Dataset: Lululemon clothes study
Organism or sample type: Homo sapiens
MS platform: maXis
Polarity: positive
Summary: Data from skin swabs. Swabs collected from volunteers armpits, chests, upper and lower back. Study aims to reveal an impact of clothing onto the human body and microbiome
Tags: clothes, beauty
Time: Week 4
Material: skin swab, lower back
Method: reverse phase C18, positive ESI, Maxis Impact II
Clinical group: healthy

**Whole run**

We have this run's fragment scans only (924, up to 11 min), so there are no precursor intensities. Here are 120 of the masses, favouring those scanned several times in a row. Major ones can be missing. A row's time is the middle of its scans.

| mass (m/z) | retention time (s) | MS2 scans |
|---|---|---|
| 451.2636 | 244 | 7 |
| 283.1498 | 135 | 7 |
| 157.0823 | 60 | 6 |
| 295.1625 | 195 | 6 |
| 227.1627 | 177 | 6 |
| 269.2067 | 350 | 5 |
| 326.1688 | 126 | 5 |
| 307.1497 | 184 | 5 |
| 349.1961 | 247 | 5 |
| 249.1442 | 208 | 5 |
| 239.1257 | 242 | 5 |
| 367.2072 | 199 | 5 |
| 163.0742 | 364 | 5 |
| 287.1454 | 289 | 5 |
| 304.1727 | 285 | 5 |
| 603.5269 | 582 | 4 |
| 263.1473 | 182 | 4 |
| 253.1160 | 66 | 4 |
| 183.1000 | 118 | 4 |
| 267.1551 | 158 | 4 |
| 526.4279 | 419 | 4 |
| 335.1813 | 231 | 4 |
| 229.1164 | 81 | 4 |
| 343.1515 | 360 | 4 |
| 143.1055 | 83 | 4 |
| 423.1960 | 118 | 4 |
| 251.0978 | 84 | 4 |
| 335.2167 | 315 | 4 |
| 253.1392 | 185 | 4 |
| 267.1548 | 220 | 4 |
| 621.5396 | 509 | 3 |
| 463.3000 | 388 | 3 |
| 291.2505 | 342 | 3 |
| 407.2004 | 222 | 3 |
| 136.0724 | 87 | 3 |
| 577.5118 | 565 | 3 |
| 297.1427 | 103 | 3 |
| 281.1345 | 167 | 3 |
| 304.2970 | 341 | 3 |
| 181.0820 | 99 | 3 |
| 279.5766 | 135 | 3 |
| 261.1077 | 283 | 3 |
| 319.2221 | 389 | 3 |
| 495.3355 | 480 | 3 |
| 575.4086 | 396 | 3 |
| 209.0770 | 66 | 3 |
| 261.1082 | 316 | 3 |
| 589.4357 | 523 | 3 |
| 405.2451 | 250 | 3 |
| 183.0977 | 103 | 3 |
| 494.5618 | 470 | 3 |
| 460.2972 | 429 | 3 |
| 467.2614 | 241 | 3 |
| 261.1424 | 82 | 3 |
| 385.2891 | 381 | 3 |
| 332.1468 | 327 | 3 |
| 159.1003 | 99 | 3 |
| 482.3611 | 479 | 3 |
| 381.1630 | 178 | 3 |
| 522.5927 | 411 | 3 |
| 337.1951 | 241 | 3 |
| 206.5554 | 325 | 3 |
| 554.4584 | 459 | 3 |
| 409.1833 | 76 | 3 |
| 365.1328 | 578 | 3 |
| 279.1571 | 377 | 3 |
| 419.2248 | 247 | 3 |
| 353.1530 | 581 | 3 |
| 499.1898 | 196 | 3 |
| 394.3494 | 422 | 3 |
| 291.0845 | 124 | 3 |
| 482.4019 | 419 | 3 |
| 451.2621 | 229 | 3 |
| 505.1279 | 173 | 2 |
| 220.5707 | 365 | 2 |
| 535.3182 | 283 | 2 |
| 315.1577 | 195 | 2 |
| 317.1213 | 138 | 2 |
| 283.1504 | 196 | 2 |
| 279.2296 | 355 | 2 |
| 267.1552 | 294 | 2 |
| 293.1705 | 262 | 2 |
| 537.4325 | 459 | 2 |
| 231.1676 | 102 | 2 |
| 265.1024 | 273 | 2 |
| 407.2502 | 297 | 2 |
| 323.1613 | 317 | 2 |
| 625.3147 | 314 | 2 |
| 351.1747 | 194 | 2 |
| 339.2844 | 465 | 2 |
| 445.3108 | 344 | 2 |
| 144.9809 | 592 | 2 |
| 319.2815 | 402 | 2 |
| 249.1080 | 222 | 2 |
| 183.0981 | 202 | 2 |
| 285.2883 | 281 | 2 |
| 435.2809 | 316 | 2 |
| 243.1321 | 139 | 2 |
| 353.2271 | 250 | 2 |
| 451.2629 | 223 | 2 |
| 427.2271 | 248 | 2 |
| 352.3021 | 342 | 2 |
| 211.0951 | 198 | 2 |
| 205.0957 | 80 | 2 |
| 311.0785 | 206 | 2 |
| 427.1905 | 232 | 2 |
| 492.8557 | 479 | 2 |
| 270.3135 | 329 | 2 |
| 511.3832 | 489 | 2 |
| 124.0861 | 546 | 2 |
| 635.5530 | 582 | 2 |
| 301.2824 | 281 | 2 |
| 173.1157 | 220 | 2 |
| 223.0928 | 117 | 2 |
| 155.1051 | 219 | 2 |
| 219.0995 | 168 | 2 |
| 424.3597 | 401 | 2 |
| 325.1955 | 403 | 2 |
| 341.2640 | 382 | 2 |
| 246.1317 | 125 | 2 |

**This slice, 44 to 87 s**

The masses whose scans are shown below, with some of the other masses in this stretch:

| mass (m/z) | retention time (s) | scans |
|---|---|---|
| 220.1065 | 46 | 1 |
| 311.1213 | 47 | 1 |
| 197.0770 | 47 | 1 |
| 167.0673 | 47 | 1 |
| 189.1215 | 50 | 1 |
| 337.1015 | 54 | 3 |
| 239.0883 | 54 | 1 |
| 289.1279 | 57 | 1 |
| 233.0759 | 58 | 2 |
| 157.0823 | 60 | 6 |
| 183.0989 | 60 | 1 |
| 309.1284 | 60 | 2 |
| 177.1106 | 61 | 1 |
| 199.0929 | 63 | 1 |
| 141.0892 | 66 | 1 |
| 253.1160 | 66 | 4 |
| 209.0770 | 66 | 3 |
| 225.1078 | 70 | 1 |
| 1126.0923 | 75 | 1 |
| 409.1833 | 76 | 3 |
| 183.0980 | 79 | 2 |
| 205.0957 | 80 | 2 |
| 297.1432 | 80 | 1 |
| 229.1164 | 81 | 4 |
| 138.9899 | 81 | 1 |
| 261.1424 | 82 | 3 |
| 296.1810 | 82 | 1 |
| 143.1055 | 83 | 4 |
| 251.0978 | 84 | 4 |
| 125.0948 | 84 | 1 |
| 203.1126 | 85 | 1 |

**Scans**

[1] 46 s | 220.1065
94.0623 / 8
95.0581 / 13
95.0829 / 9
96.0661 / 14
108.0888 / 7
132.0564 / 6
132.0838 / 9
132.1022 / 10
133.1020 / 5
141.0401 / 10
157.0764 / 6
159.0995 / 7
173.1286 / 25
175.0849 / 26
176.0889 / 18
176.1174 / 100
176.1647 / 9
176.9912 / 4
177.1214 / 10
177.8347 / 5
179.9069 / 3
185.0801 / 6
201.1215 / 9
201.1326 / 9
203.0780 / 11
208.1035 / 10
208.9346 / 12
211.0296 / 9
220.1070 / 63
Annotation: Ranked ion formulas (unconfirmed): C11H14N3O2+, score 0.48. Neutral losses: CO2 to 176.1174, CH3NO to 175.0849.

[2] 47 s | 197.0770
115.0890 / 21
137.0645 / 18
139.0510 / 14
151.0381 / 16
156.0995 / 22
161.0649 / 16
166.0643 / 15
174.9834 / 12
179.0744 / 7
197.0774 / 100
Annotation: Tentative composition C8H14NaO4+. A better scan would help confirm this.

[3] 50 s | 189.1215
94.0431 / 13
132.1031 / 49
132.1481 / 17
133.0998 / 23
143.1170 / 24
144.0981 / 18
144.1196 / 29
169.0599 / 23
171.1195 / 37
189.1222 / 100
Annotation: Ion formula C8H17N2O3+; adduct and structure open. A better scan would help confirm this.

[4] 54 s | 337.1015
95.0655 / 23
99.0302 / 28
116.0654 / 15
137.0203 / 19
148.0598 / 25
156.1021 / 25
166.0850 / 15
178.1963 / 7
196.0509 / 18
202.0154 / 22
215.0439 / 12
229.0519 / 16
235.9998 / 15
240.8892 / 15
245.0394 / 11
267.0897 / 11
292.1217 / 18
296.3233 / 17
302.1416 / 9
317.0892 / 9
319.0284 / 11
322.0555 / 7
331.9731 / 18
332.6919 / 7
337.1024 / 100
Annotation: Tentative composition C18H18NaO5+. This ion alone may not settle the call.

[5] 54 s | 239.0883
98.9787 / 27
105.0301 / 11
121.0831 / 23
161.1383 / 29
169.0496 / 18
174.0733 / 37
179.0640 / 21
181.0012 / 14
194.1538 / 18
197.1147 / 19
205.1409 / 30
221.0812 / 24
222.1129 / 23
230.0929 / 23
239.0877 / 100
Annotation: Tentative composition C10H16NaO5+. This ion alone may not settle the call. Much of the strong signal is not assigned to this ion.

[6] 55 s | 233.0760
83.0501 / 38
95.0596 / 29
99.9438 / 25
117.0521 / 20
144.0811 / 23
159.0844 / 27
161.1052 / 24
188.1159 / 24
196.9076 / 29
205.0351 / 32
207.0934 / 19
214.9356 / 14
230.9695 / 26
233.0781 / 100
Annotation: Tentative composition C11H14NaO4+. This ion alone may not settle the call. Much of the strong signal is not assigned to this ion.

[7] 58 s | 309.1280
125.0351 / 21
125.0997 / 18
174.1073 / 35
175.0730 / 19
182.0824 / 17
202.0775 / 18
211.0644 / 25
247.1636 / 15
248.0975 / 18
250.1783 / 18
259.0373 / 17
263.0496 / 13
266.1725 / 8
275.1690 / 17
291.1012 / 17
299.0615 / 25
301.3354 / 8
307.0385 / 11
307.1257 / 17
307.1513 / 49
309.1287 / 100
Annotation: Tentative composition C14H22NaO6+. This ion alone may not settle the call. Much of the strong signal is not assigned to this ion.

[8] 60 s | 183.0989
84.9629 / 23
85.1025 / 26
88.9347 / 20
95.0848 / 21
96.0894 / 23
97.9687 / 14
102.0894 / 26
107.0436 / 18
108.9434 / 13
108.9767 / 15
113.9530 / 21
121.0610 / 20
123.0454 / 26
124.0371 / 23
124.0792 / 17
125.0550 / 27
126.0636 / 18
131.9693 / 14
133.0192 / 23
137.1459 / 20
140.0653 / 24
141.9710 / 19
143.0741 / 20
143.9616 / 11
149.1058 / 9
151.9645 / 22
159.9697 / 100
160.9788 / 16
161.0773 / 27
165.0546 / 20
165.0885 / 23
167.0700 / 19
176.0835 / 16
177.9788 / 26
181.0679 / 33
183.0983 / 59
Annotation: Neutral losses: H2O to 165.0885. Fragments with one fitting formula: 85.1025 C6H13+.

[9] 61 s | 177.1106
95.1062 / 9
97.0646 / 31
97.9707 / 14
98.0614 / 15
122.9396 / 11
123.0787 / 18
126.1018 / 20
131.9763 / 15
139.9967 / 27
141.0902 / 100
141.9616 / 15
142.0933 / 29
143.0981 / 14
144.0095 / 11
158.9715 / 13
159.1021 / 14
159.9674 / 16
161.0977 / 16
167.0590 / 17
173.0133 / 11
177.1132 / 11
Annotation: Ion formula C8H17O4+; adduct and structure open. A better scan would help confirm this. Much of the strong signal is not assigned to this ion.

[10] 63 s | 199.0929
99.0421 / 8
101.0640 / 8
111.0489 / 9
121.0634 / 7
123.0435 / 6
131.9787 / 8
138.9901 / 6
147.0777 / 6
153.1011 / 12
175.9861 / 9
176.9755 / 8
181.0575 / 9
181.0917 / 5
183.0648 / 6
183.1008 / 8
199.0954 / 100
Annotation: Ion formula C8H16NaO4+; adduct and structure open. This ion alone may not settle the call.

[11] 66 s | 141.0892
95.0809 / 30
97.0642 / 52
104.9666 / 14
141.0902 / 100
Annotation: Tentative composition C6H14NaO2+.

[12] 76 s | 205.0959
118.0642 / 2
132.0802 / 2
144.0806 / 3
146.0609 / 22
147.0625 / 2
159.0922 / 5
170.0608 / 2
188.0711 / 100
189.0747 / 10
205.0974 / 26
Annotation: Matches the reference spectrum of Tryptophan. Formula C11H12N2O2, ion [M+H]+, structure NC(Cc1c[nH]c2ccccc12)C(=O)O. The spectrum does not separate it from O=C(O)CNCc1c[nH]c2ccccc12.
Annotated peaks:
118.0642 = C8H8N+ loss of C3H5NO2
132.0802 = C9H10N+ loss of C2H3NO2
144.0806 = C10H10N+ loss of CH3NO2
146.0609 = C9H8NO+ loss of C2H5NO
159.0922 = C10H11N2+ loss of CH2O2
170.0608 = C11H8NO+ loss of H2O + NH3
188.0711 = C11H10NO2+ loss of NH3
205.0974 = precursor

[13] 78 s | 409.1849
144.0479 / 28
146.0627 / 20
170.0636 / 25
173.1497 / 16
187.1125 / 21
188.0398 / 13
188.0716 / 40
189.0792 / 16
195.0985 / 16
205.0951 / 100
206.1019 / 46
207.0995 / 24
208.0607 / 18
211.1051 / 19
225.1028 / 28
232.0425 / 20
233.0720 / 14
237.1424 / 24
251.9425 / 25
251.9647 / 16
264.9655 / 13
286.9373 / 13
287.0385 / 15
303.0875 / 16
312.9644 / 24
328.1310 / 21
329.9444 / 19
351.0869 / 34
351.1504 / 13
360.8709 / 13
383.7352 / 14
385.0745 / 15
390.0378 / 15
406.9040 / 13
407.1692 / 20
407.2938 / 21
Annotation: Comes out with scan 12, and together they fit one molecule, C11H12N2O2, as [M+H]+ there and [2M+H]+ here. That would make the ion C22H25N4O4+.

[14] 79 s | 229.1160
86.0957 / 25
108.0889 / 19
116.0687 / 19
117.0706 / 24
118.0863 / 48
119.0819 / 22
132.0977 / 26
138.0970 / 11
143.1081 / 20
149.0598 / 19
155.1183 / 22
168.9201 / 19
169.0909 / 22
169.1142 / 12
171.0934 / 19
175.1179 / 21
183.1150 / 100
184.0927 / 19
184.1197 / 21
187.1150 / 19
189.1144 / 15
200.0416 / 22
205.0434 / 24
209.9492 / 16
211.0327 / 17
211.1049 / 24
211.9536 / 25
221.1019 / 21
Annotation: Ion formula C10H17N2O4+; adduct and structure open. A better scan would help confirm this.

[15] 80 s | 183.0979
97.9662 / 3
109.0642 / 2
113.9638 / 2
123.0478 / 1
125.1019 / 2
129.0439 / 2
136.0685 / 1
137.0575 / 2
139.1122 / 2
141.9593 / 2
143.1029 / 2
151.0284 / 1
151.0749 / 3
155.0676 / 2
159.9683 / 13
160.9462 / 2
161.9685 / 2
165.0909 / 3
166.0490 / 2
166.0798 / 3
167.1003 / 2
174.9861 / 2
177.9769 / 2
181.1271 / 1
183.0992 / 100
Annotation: Reads as inorganic or metal-containing ion. A better scan would help confirm this.

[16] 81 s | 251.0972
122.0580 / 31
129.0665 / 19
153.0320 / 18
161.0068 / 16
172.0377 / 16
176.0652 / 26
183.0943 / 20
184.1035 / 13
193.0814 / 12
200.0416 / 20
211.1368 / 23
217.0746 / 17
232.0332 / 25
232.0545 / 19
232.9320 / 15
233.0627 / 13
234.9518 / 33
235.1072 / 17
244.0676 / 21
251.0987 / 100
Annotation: Tentative composition C10H16N2NaO4+. This ion alone may not settle the call.

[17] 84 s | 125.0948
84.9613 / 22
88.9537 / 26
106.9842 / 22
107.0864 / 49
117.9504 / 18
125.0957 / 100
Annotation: Ion formula C8H13O+; adduct and structure open. A better scan would help confirm this.

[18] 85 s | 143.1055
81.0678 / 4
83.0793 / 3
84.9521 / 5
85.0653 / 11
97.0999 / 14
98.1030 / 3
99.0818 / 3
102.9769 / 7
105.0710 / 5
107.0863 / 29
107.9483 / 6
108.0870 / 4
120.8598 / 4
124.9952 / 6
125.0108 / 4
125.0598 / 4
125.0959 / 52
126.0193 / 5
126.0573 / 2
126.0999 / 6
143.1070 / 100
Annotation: Ion C8H15O2+, likely [M+H]+ of C8H14O2; structure open. A better scan would help confirm this.
Chance of each structure for C8H14O2 [M+H]+:
CCCC1CCCC(=O)O1, p=7%
gamma-Octanolactone, CCCCC1CCC(=O)O1, p=3%
4-hydroxy-6-methylhept-3-en-2-one, CC(=O)C=C(O)CC(C)C, p=3%
not listed, p=87%
Annotated peaks:
85.0653 = C5H9O+ loss of C3H6O
97.0999 = C7H13+ loss of CH2O2
99.0818 = C6H11O+ loss of C2H4O
107.0863 = C8H11+ loss of 2 H2O
125.0959 = C8H13O+ loss of H2O
143.1070 = precursor

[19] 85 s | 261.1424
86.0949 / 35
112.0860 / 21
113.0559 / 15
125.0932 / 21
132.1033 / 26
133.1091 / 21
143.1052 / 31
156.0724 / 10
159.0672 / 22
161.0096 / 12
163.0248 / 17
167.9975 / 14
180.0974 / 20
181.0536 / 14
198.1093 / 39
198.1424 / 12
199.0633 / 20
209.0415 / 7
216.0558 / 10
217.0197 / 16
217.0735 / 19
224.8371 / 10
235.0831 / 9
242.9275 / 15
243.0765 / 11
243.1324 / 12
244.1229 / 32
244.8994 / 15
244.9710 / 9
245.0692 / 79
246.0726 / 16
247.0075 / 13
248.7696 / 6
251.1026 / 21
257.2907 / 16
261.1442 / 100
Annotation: Ion formula C11H21N2O5+; adduct and structure open. A better scan would help confirm this. Much of the strong signal is not assigned to this ion.

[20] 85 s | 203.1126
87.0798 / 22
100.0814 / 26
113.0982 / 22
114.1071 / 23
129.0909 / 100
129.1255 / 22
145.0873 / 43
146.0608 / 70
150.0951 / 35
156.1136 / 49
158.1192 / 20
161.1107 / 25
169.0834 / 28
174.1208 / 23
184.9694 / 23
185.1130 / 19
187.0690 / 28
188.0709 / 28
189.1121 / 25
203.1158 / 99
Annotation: Ion formula C7H15N4O3+; adduct and structure open. A better scan would help confirm this.

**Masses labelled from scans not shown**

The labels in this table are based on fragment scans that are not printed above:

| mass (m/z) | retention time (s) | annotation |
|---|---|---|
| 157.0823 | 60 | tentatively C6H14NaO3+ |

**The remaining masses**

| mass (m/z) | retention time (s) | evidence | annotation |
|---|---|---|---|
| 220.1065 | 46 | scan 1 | not assigned |
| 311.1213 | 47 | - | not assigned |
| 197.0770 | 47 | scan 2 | tentatively C8H14NaO4+ |
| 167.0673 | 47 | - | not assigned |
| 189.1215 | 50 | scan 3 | probably C8H17N2O3+ |
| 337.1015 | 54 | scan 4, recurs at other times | tentatively C18H18NaO5+ (perhaps background, or a peak's tail) |
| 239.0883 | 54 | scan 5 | tentatively C10H16NaO5+ (the spectrum may be mixed) |
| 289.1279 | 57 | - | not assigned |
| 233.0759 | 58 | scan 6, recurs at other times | tentatively C11H14NaO4+ (the spectrum may be mixed) (perhaps background, or a peak's tail) |
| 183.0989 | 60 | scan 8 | not assigned |
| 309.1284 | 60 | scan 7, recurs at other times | tentatively C14H22NaO6+ (the spectrum may be mixed) (perhaps background, or a peak's tail) |
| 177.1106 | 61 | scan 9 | probably C8H17O4+ (the spectrum may be mixed) |
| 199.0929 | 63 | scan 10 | probably C8H16NaO4+ |
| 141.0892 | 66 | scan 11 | tentatively C6H14NaO2+ |
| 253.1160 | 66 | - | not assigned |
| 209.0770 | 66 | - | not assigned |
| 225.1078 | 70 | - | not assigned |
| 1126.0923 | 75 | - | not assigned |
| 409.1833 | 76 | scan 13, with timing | probably [2M+H]+ of the molecule that gives 205.0957 (putatively Tryptophan or an isomer) |
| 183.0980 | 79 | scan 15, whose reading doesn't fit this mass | not assigned |
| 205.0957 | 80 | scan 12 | putatively Tryptophan or an isomer, C11H12N2O2 [M+H]+ |
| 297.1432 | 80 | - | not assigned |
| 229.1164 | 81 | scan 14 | probably C10H17N2O4+ |
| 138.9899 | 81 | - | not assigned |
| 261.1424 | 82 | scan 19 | probably C11H21N2O5+ (the spectrum may be mixed) |
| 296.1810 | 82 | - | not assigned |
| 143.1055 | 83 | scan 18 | probably C8H14O2 [M+H]+ |
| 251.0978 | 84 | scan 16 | tentatively C10H16N2NaO4+ |
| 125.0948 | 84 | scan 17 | probably C8H13O+ |
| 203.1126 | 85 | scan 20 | probably C7H15N4O3+ |

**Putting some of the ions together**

- At 80 s, 2 masses probably come from one molecule, putatively Tryptophan or an isomer (C11H12N2O2): 205.0957 [M+H]+ and 409.1833 [2M+H]+.